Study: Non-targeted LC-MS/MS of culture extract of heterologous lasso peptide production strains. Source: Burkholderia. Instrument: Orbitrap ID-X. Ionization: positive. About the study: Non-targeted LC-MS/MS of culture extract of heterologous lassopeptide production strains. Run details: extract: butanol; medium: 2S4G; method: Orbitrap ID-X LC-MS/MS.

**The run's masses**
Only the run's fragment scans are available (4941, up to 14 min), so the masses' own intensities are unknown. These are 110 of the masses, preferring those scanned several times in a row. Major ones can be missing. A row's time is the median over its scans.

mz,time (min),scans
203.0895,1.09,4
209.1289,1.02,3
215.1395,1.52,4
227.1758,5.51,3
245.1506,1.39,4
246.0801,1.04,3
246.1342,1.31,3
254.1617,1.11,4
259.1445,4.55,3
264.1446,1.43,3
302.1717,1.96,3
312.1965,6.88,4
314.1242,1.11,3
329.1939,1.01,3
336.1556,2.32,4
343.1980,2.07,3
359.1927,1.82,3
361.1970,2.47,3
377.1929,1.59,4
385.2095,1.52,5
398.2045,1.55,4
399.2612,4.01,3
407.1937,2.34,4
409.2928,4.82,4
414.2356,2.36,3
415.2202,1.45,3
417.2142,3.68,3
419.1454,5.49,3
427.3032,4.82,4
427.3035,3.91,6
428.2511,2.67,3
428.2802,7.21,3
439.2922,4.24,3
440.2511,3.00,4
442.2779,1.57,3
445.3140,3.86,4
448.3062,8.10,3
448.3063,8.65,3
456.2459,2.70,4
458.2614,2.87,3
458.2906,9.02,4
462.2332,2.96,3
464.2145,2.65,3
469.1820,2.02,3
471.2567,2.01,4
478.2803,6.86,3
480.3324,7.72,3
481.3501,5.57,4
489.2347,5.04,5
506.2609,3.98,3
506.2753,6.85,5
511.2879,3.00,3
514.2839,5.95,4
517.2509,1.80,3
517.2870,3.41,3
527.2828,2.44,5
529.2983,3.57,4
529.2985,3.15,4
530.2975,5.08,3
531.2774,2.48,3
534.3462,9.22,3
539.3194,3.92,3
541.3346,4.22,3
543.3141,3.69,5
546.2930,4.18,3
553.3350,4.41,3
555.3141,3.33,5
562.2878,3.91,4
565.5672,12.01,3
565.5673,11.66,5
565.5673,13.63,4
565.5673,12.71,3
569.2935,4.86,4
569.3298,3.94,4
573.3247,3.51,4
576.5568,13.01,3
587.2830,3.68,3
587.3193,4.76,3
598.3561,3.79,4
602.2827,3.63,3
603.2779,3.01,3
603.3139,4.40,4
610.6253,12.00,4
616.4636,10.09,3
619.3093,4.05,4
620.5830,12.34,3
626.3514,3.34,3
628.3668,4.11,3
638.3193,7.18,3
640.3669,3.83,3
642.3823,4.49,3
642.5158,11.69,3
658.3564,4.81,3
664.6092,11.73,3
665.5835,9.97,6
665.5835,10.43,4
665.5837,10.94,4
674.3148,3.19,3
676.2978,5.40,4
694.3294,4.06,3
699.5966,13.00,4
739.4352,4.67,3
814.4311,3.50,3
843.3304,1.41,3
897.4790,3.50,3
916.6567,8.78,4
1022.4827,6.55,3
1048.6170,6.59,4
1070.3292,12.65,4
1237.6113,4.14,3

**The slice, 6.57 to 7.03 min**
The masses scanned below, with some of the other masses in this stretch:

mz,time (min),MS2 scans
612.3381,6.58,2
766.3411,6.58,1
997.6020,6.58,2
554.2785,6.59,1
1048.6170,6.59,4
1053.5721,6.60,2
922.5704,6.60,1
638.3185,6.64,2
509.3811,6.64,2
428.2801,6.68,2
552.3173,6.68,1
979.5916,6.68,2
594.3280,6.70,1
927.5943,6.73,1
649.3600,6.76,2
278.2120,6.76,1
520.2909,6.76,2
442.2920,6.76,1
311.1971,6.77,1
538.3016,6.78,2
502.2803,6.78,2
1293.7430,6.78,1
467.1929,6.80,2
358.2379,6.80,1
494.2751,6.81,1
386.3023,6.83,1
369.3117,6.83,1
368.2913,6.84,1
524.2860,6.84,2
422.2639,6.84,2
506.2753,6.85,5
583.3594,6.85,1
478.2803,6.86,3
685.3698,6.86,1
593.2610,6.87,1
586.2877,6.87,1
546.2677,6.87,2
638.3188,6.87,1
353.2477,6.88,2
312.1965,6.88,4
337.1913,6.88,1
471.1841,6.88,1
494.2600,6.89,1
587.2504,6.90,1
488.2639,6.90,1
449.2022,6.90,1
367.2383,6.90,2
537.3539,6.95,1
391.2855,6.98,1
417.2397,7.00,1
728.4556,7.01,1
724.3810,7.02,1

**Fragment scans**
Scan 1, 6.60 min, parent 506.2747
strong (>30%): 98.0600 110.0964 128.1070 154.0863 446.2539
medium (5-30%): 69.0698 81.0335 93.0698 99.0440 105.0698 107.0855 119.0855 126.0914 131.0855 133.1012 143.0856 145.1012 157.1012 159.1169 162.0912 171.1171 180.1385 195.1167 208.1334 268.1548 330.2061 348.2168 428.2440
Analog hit: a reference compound | CC(=O)OC(C)C=CC(=O)NC1CC(C)C(CC=C(C)C=CC2OC(C)(O)CC3(CO3)C2O)OC1C | [M+H-2H2O]+ | delta +34.0055 | +H2O2. That gives C27H40NO8+. The link is tentative.
Fragment ions:
69.0698 C5H9+
81.0335 C5H5O+
93.0698 C7H9+
98.0600 C5H8NO+
99.0440 C5H7O2+
105.0698 C8H9+
110.0964 C7H12N+
119.0855 C9H11+
126.0914 C7H12NO+
128.1070 C7H14NO+
131.0855 C10H11+
143.0856 C11H11+
145.1012 C11H13+
154.0863 C8H12NO2+
157.1012 C12H13+
162.0912 C10H12NO+
180.1385 C11H18NO+
195.1167 C15H15+
208.1334 C12H18NO2+
268.1548 C14H22NO4+
348.2168 C20H30NO4+ (C7H10O4 lost)
428.2440 C25H34NO5+ (C2H6O3 lost)
446.2539 C25H36NO6+ (C2H4O2 lost)

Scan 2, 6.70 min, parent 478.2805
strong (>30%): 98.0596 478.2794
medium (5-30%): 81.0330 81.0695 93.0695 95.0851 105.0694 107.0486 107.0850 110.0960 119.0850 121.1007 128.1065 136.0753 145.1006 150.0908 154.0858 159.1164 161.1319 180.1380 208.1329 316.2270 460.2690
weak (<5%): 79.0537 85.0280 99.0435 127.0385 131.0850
The ion is C26H40NO7+. Estimated probability 0.99.
Fragment ions:
79.0537 C6H7+
81.0330 C5H5O+
81.0695 C6H9+
85.0280 C4H5O2+
93.0695 C7H9+
95.0851 C7H11+
98.0596 C5H8NO+
99.0435 C5H7O2+
105.0694 C8H9+
107.0486 C7H7O+
107.0850 C8H11+
110.0960 C7H12N+
119.0850 C9H11+
121.1007 C9H13+
127.0385 C6H7O3+
128.1065 C7H14NO+
131.0850 C10H11+
136.0753 C8H10NO+
145.1006 C11H13+
150.0908 C9H12NO+
154.0858 C8H12NO2+
159.1164 C12H15+
161.1319 C12H17+
180.1380 C11H18NO+
208.1329 C12H18NO2+
316.2270 C20H30NO2+ (C6H10O5 lost)
460.2690 C26H38NO6+ (H2O lost)
478.2794 C26H40NO7+ (precursor)

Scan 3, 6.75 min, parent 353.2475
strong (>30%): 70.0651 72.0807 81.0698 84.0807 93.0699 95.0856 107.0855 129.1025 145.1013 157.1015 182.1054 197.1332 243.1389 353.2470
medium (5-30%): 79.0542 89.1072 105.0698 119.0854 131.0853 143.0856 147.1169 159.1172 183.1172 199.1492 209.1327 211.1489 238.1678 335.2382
Fragments with one fitting formula: 159.1172 C12H15+, 157.1015 C12H13+, 147.1169 C11H15+, 145.1013 C11H13+, 143.0856 C11H11+, 131.0853 C10H11+, 129.1025 C6H13N2O+, 119.0854 C9H11+, 107.0855 C8H11+, 105.0698 C8H9+, 95.0856 C7H11+, 93.0699 C7H9+, 89.1072 C4H13N2+, 84.0807 C5H10N+, 81.0698 C6H9+, 79.0542 C6H7+, 72.0807 C4H10N+, 70.0651 C4H8N+. Possible markers: 84.0807 (lysine or pipecolate immonium), 70.0651 (proline immonium). Formula candidates: C16H37N2O4S+ 0.17.

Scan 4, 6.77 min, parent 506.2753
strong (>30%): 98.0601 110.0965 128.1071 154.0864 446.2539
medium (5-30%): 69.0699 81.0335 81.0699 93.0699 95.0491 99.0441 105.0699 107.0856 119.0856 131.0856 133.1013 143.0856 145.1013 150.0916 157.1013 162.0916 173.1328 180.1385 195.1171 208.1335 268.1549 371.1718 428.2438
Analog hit: a known compound | CC(=O)OC(C)C=CC(=O)NC1CC(C)C(CC=C(C)C=CC2OC(C)(O)CC3(CO3)C2O)OC1C | [M+H-2H2O]+ | delta +34.0055 | +H2O2. That gives C27H40NO8+. Treat the relationship as a lead only.
Fragment ions:
69.0699 C5H9+
81.0335 C5H5O+
81.0699 C6H9+
93.0699 C7H9+
95.0491 C6H7O+
98.0601 C5H8NO+
99.0441 C5H7O2+
105.0699 C8H9+
110.0965 C7H12N+
119.0856 C9H11+
128.1071 C7H14NO+
131.0856 C10H11+
143.0856 C11H11+
145.1013 C11H13+
154.0864 C8H12NO2+
157.1013 C12H13+
162.0916 C10H12NO+
180.1385 C11H18NO+
195.1171 C15H15+
208.1335 C12H18NO2+
268.1549 C14H22NO4+
428.2438 C25H34NO5+ (C2H6O3 lost)
446.2539 C25H36NO6+ (C2H4O2 lost)

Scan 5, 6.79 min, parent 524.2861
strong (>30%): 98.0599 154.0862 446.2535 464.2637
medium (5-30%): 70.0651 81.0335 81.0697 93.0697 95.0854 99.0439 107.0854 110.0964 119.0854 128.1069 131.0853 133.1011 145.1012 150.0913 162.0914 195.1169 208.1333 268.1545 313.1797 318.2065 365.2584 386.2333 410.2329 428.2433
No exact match. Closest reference: a known compound, CC(=O)OC(C)C=CC(=O)NC1CC(C)C(CC=C(C)C=CC2OC(C)(O)CC3(CO3)C2O)OC1C ([M+H-H2O]+ 490.2799), shifted by +34.0055 (+H2O2). Ion formula C27H42NO9+. Treat the relationship as a lead only.
Fragment ions:
81.0335 C5H5O+
81.0697 C6H9+
93.0697 C7H9+
98.0599 C5H8NO+
99.0439 C5H7O2+
107.0854 C8H11+
110.0964 C7H12N+
119.0854 C9H11+
128.1069 C7H14NO+
131.0853 C10H11+
133.1011 C10H13+
145.1012 C11H13+
154.0862 C8H12NO2+
162.0914 C10H12NO+
195.1169 C15H15+
208.1333 C12H18NO2+
268.1545 C14H22NO4+
313.1797 C20H25O3+
318.2065 C19H28NO3+
428.2433 C25H34NO5+
446.2535 C25H36NO6+ (C2H6O3 lost)
464.2637 C25H38NO7+ (C2H4O2 lost)

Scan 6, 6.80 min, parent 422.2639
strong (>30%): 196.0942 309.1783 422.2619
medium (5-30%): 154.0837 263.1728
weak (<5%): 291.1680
C20H37N3NaO5+; most likely C20H37N3O5 as [M+Na]+. No structure assigned. Estimated probability 0.97.
Fragment ions:
154.0837 C6H13NNaO2+
196.0942 C8H15NNaO3+
263.1728 C13H24N2NaO2+ (C7H13NO3 lost)
309.1783 C14H26N2NaO4+ (C6H11NO lost)
422.2619 C20H37N3NaO5+ (precursor)

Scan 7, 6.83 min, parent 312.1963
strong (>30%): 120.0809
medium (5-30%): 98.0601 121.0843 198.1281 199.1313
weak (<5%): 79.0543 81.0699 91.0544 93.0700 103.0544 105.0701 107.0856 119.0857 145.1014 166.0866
C20H26NO2+; most likely C20H25NO2 as [M+H]+. No structure assigned. Estimated probability 0.90.
Fragment ions:
79.0543 C6H7+
98.0601 C5H8NO+
103.0544 C8H7+
120.0809 C8H10N+ (C12H16O2 lost)
198.1281 C14H16N+ (C6H10O2 lost)

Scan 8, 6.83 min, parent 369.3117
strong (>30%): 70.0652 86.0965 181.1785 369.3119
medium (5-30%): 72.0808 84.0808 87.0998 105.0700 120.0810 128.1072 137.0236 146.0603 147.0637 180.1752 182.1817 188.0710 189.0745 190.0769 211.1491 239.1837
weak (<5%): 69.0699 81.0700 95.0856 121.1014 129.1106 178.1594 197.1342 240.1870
Fragments with one fitting formula: 128.1072 C7H14NO+, 121.1014 C9H13+, 120.0810 C8H10N+, 105.0700 C8H9+, 95.0856 C7H11+, 86.0965 C5H12N+, 84.0808 C5H10N+, 81.0700 C6H9+, 72.0808 C4H10N+, 70.0652 C4H8N+, 69.0699 C5H9+. Possible markers: 120.0810 (phenylalanine immonium), 86.0965 (leucine or isoleucine immonium), 84.0808 (lysine or pipecolate immonium).

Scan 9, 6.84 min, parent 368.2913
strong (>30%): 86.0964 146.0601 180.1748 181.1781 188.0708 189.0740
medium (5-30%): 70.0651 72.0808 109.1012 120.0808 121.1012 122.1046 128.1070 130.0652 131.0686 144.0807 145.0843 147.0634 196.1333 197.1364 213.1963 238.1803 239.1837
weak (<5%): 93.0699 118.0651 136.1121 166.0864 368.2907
C20H38N3O3+; most likely C20H37N3O3 as [M+H]+. No structure assigned. Estimated probability 0.83. Likely class: Carboxylic acids and derivatives. A better scan would help confirm this.
Fragment ions:
70.0651 C4H8N+
72.0808 C4H10N+
86.0964 C5H12N+
109.1012 C8H13+
120.0808 C8H10N+
121.1012 C9H13+
128.1070 C7H14NO+
130.0652 C9H8N+
144.0807 C10H10N+
146.0601 C9H8NO+
166.0864 C9H12NO2+
180.1748 C12H22N+ (C8H16N2O3 lost)
188.0708 C11H10NO2+
196.1333 C11H18NO2+ (C9H20N2O lost)
213.1963 C12H25N2O+ (C8H13NO2 lost)
238.1803 C14H24NO2+ (C6H14N2O lost)
368.2907 C20H38N3O3+ (precursor)
Possible structures for C20H37N3O3 [M+H]+ (probability):
0.11 CC(=O)NC(CC(C)C)C(=O)NC(CC(C)C)C(=O)NC1CCCCC1 (in silico)
0.89 not listed

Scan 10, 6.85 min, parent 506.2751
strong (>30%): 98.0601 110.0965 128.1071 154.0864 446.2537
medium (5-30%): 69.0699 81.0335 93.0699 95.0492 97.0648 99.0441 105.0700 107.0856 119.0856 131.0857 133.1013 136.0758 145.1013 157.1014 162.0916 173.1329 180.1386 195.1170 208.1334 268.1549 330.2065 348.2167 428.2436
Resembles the [M+H-2H2O]+ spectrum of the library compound (CC(=O)OC(C)C=CC(=O)NC1CC(C)C(CC=C(C)C=CC2OC(C)(O)CC3(CO3)C2O)OC1C, m/z 472.2694); the precursor differs by +H2O2. Ion formula C27H40NO8+. The link is tentative.
Fragment ions:
69.0699 C5H9+
81.0335 C5H5O+
93.0699 C7H9+
95.0492 C6H7O+
97.0648 C6H9O+
98.0601 C5H8NO+
99.0441 C5H7O2+
105.0700 C8H9+
110.0965 C7H12N+
119.0856 C9H11+
128.1071 C7H14NO+
131.0857 C10H11+
145.1013 C11H13+
154.0864 C8H12NO2+
157.1014 C12H13+
162.0916 C10H12NO+
180.1386 C11H18NO+
195.1170 C15H15+
208.1334 C12H18NO2+
268.1549 C14H22NO4+
348.2167 C20H30NO4+ (C7H10O4 lost)
428.2436 C25H34NO5+ (C2H6O3 lost)
446.2537 C25H36NO6+ (C2H4O2 lost)

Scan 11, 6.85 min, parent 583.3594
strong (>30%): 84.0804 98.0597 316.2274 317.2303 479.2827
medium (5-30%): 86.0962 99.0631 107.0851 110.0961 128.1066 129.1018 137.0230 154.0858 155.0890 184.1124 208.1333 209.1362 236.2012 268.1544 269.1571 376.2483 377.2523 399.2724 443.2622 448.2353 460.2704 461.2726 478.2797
The ion is C30H51N2O9+. A better scan would help confirm this.

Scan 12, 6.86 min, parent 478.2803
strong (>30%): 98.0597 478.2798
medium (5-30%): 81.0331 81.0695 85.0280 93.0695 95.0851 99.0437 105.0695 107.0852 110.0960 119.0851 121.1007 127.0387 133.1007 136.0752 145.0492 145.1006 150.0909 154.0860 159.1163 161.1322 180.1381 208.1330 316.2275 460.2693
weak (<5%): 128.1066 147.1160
The ion is C26H40NO7+. Estimated probability 0.99.
Fragment ions:
81.0331 C5H5O+
81.0695 C6H9+
85.0280 C4H5O2+
93.0695 C7H9+
95.0851 C7H11+
98.0597 C5H8NO+
99.0437 C5H7O2+
105.0695 C8H9+
107.0852 C8H11+
110.0960 C7H12N+
119.0851 C9H11+
121.1007 C9H13+
127.0387 C6H7O3+
128.1066 C7H14NO+
133.1007 C10H13+
136.0752 C8H10NO+
145.0492 C6H9O4+
145.1006 C11H13+
147.1160 C11H15+
150.0909 C9H12NO+
154.0860 C8H12NO2+
159.1163 C12H15+
161.1322 C12H17+
180.1381 C11H18NO+
208.1330 C12H18NO2+
316.2275 C20H30NO2+ (C6H10O5 lost)
460.2693 C26H38NO6+ (H2O lost)
478.2798 C26H40NO7+ (precursor)

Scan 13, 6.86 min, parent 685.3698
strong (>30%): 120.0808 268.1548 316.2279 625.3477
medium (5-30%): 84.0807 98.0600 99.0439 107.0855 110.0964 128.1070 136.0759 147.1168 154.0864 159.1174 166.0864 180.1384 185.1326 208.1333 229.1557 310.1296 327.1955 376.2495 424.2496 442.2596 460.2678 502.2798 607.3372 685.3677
Losses from the precursor: C2H4O2 to 625.3477. Fragments with one fitting formula: 159.1174 C12H15+, 154.0864 C8H12NO2+, 147.1168 C11H15+, 136.0759 C8H10NO+, 128.1070 C7H14NO+, 120.0808 C8H10N+, 110.0964 C7H12N+, 107.0855 C8H11+, 99.0439 C5H7O2+, 98.0600 C5H8NO+, 84.0807 C5H10N+. Possible markers: 120.0808 (phenylalanine immonium). Formula candidates: C37H53N2O10+ 0.24.

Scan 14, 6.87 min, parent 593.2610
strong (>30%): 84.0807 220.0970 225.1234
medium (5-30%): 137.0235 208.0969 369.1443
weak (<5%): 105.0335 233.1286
Fragments with one fitting formula: 84.0807 C5H10N+. Possible markers: 84.0807 (lysine or pipecolate immonium). Formula candidates: C34H36F3N2O4+ 0.39.

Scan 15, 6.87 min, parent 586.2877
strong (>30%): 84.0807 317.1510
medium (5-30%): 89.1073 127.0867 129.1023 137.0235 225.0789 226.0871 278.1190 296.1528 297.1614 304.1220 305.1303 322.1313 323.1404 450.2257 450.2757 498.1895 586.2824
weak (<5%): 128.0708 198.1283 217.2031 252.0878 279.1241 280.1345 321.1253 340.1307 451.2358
Ion formula probably C29H40N5O8+. Estimated probability 0.71.
Fragment ions:
84.0807 C5H10N+
89.1073 C4H13N2+
127.0867 C6H11N2O+
128.0708 C6H10NO2+
129.1023 C6H13N2O+
137.0235 C7H5O3+
198.1283 C14H16N+
226.0871 C14H12NO2+
279.1241 C16H15N4O+
296.1528 C18H20N2O2+•
317.1510 C17H21N2O4+
323.1404 C19H19N2O3+
450.2757 C27H36N3O3+ (C2H4N2O5 lost)
586.2824 C29H40N5O8+ (precursor)

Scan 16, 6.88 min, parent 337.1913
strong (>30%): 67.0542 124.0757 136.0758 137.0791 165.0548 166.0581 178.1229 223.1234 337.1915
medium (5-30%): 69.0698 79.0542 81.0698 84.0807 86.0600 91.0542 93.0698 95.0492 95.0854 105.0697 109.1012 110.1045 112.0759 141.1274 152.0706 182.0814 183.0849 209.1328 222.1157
Fragments with one fitting formula: 152.0706 C8H10NO2+, 141.1274 C9H17O+, 136.0758 C8H10NO+, 124.0757 C7H10NO+, 112.0759 C6H10NO+, 109.1012 C8H13+, 105.0697 C8H9+, 95.0854 C7H11+, 95.0492 C6H7O+, 93.0698 C7H9+, 91.0542 C7H7+, 86.0600 C4H8NO+, 84.0807 C5H10N+, 81.0698 C6H9+, 79.0542 C6H7+, 69.0698 C5H9+, 67.0542 C5H7+. Possible markers: 136.0758 (tyrosine immonium), 91.0542 (benzyl or tropylium). Formula candidates: C21H25N2O2+ 0.29.

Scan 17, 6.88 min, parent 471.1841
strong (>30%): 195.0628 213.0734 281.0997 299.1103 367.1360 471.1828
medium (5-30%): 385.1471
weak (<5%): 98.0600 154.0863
Likely CC(O)CC(=O)OC(C)CC(=O)OC(C)CC(=O)OC(C)CC(=O)OC(C)CC(=O)O (C20H32O11, [M+Na]+). Estimated probability 0.78. Likely class: Carboxylic acids and derivatives.
Fragment ions:
195.0628 C8H12NaO4+
213.0734 C8H14NaO5+
281.0997 C12H18NaO6+ (C8H14O5 lost)
299.1103 C12H20NaO7+ (C8H12O4 lost)
367.1360 C16H24NaO8+ (C4H8O3 lost)
385.1471 C16H26NaO9+ (C4H6O2 lost)
471.1828 C20H32NaO11+ (precursor)
Possible structures for C20H32O11 [M+Na]+ (probability):
0.78 CC(O)CC(=O)OC(C)CC(=O)OC(C)CC(=O)OC(C)CC(=O)OC(C)CC(=O)O
0.22 not listed

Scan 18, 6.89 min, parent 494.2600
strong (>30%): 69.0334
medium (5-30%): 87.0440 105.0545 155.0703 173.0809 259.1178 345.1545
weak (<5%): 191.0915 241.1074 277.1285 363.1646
C22H40NO11+; most likely C22H36O11 as [M+NH4]+. No structure assigned. Estimated probability 0.97. Likely class: Carboxylic acids and derivatives.
Fragment ions:
69.0334 C4H5O+
87.0440 C4H7O2+
105.0545 C4H9O3+
155.0703 C8H11O3+
173.0809 C8H13O4+
191.0915 C8H15O5+
259.1178 C12H19O6+
277.1285 C12H21O7+
345.1545 C16H25O8+ (C6H15NO3 lost)
Possible structures for C22H36O11 [M+NH4]+ (probability):
0.19 CCOC(=O)CC(C)OC(=O)CC(C)OC(=O)CC(C)OC(=O)CC(C)OC(=O)CC(C)O (in silico)
0.81 not listed

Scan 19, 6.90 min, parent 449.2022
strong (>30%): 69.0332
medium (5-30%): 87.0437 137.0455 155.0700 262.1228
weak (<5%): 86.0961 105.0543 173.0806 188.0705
Comes out with scan 17, and the two masses fit one molecule, C20H32O11, as [M+Na]+ there and [M+H]+ here. Likely CC(O)CC(=O)OC(C)CC(=O)OC(C)CC(=O)OC(C)CC(=O)OC(C)CC(=O)O (C20H32O11, [M+H]+). Estimated probability 0.75. Likely class: Carboxylic acids and derivatives.
Fragment ions:
69.0332 C4H5O+
87.0437 C4H7O2+
137.0455 C4H9O5+
155.0700 C8H11O3+
Possible structures for C20H32O11 [M+H]+ (probability):
0.75 CC(O)CC(=O)OC(C)CC(=O)OC(C)CC(=O)OC(C)CC(=O)OC(C)CC(=O)O
0.25 not listed

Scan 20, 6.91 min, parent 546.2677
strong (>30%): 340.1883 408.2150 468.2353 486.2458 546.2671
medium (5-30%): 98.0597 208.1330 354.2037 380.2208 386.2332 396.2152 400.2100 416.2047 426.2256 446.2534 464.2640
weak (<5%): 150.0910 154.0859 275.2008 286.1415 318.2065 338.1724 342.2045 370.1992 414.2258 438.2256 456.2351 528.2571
Level 3: related to the [M+Na]+ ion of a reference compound, CC(=O)OC(C)C=CC(=O)NC1CC(C)C(CC=C(C)C=CC2OC(C)(O)CC3(CO3)C2O)OC1C, with +O (+15.9949 Da). That gives C27H41NO9 ([M+Na]+). The formula is firmer than the structure.
Fragment ions:
98.0597 C5H8NO+
154.0859 C8H12NO2+
208.1330 C12H18NO2+
318.2065 C19H28NO3+
338.1724 C19H25NNaO3+
340.1883 C19H27NNaO3+
342.2045 C19H29NNaO3+
354.2037 C20H29NNaO3+ (C7H12O6 lost)
370.1992 C20H29NNaO4+ (C7H12O5 lost)
380.2208 C22H31NNaO3+ (C5H10O6 lost)
396.2152 C22H31NNaO4+ (C5H10O5 lost)
400.2100 C21H31NNaO5+ (C6H10O4 lost)
416.2047 C21H31NNaO6+ (C6H10O3 lost)
426.2256 C23H33NNaO5+ (C4H8O4 lost)
446.2534 C25H36NO6+ (C2H5NaO3 lost)
468.2353 C25H35NNaO6+ (C2H6O3 lost)
486.2458 C25H37NNaO7+ (C2H4O2 lost)
546.2671 C27H41NNaO9+ (precursor)

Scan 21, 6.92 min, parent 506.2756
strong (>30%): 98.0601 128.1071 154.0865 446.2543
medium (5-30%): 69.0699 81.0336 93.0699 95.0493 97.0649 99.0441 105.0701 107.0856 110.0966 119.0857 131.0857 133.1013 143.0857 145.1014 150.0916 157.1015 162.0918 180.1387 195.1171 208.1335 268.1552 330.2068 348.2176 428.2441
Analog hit: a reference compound | CC(=O)OC(C)C=CC(=O)NC1CC(C)C(CC=C(C)C=CC2OC(C)(O)CC3(CO3)C2O)OC1C | [M+H-2H2O]+ | delta +34.0055 | +H2O2. That gives C27H40NO8+. Treat the relationship as a lead only.
Fragment ions:
69.0699 C5H9+
81.0336 C5H5O+
93.0699 C7H9+
95.0493 C6H7O+
97.0649 C6H9O+
98.0601 C5H8NO+
99.0441 C5H7O2+
105.0701 C8H9+
110.0966 C7H12N+
119.0857 C9H11+
128.1071 C7H14NO+
131.0857 C10H11+
143.0857 C11H11+
145.1014 C11H13+
154.0865 C8H12NO2+
157.1015 C12H13+
162.0918 C10H12NO+
180.1387 C11H18NO+
195.1171 C15H15+
208.1335 C12H18NO2+
268.1552 C14H22NO4+
348.2176 C20H30NO4+ (C7H10O4 lost)
428.2441 C25H34NO5+ (C2H6O3 lost)
446.2543 C25H36NO6+ (C2H4O2 lost)

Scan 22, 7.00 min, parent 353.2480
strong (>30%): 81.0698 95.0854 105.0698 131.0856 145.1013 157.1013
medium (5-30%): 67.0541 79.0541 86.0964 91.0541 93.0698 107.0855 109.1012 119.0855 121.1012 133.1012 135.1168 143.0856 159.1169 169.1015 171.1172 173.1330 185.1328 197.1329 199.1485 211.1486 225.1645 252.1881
Formula only (level 4): ion C24H33O2+; adduct uncertain.
Fragment ions:
67.0541 C5H7+
79.0541 C6H7+
81.0698 C6H9+
91.0541 C7H7+
93.0698 C7H9+
95.0854 C7H11+
105.0698 C8H9+
107.0855 C8H11+
109.1012 C8H13+
119.0855 C9H11+
121.1012 C9H13+
131.0856 C10H11+
133.1012 C10H13+
135.1168 C10H15+
143.0856 C11H11+
145.1013 C11H13+
157.1013 C12H13+ (C12H20O2 lost)
159.1169 C12H15+ (C12H18O2 lost)
169.1015 C13H13+ (C11H20O2 lost)
171.1172 C13H15+ (C11H18O2 lost)
173.1330 C13H17+ (C11H16O2 lost)
185.1328 C14H17+ (C10H16O2 lost)
197.1329 C15H17+ (C9H16O2 lost)
199.1485 C15H19+ (C9H14O2 lost)
211.1486 C16H19+ (C8H14O2 lost)
225.1645 C17H21+ (C7H12O2 lost)
252.1881 C19H24+•

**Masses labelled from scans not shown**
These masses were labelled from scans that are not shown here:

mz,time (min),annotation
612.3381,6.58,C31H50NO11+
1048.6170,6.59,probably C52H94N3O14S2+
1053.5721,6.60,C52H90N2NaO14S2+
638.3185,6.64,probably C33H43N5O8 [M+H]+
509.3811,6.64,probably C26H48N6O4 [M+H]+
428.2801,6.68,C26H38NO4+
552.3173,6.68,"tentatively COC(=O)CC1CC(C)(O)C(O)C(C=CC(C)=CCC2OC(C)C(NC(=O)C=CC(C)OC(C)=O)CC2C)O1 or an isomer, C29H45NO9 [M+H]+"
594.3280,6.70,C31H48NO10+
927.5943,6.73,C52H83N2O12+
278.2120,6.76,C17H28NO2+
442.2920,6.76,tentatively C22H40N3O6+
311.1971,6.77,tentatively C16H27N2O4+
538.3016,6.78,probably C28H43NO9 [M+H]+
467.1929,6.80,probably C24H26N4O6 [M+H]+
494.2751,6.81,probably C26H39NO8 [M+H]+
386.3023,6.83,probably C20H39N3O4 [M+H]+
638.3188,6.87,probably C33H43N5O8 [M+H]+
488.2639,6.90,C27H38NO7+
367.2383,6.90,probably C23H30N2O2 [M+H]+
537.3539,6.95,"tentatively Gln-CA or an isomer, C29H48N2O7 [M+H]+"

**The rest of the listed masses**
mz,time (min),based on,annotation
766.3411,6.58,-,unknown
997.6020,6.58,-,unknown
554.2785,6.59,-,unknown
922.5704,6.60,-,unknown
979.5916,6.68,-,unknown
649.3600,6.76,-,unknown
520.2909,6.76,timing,probably [M+H-H2O]+ of the molecule that gives 538.3016 (C28H43NO9)
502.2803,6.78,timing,probably [M+H-2H2O]+ of the molecule that gives 538.3016 (C28H43NO9)
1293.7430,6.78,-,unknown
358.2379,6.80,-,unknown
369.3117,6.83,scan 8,unknown
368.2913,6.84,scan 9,probably C20H37N3O3 [M+H]+
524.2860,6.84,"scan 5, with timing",probably [M+H]+ of the molecule that gives 546.2677 (C27H41NO9)
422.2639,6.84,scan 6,probably C20H37N3O5 [M+Na]+
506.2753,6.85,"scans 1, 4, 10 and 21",C27H40NO8+
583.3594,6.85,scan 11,probably C30H51N2O9+
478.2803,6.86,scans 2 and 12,C26H40NO7+
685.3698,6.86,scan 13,unknown
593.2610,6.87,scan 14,unknown
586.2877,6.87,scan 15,tentatively C29H40N5O8+
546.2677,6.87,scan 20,probably C27H41NO9 [M+Na]+
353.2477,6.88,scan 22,C24H33O2+
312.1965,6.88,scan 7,probably C20H25NO2 [M+H]+
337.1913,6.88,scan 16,unknown
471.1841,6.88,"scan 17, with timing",probably [M+Na]+ of the molecule that gives 449.2022 (C20H32O11)
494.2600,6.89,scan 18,probably C22H36O11 [M+NH4]+
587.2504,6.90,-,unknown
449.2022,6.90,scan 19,"likely CC(O)CC(=O)OC(C)CC(=O)OC(C)CC(=O)OC(C)CC(=O)OC(C)CC(=O)O, C20H32O11 [M+H]+"
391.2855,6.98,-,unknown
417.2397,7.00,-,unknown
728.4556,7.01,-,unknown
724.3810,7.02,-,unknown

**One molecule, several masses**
- At 6.78 min, 3 masses probably come from one molecule, C28H43NO9: 538.3016 [M+H]+, 520.2909 [M+H-H2O]+ and 502.2803 [M+H-2H2O]+.
- At 6.87 min, 2 masses probably come from one molecule, C27H41NO9: 546.2677 [M+Na]+ and 524.2860 [M+H]+.
- At 6.90 min, 2 masses probably come from one molecule, likely CC(O)CC(=O)OC(C)CC(=O)OC(C)CC(=O)OC(C)CC(=O)OC(C)CC(=O)O (C20H32O11): 449.2022 [M+H]+ and 471.1841 [M+Na]+.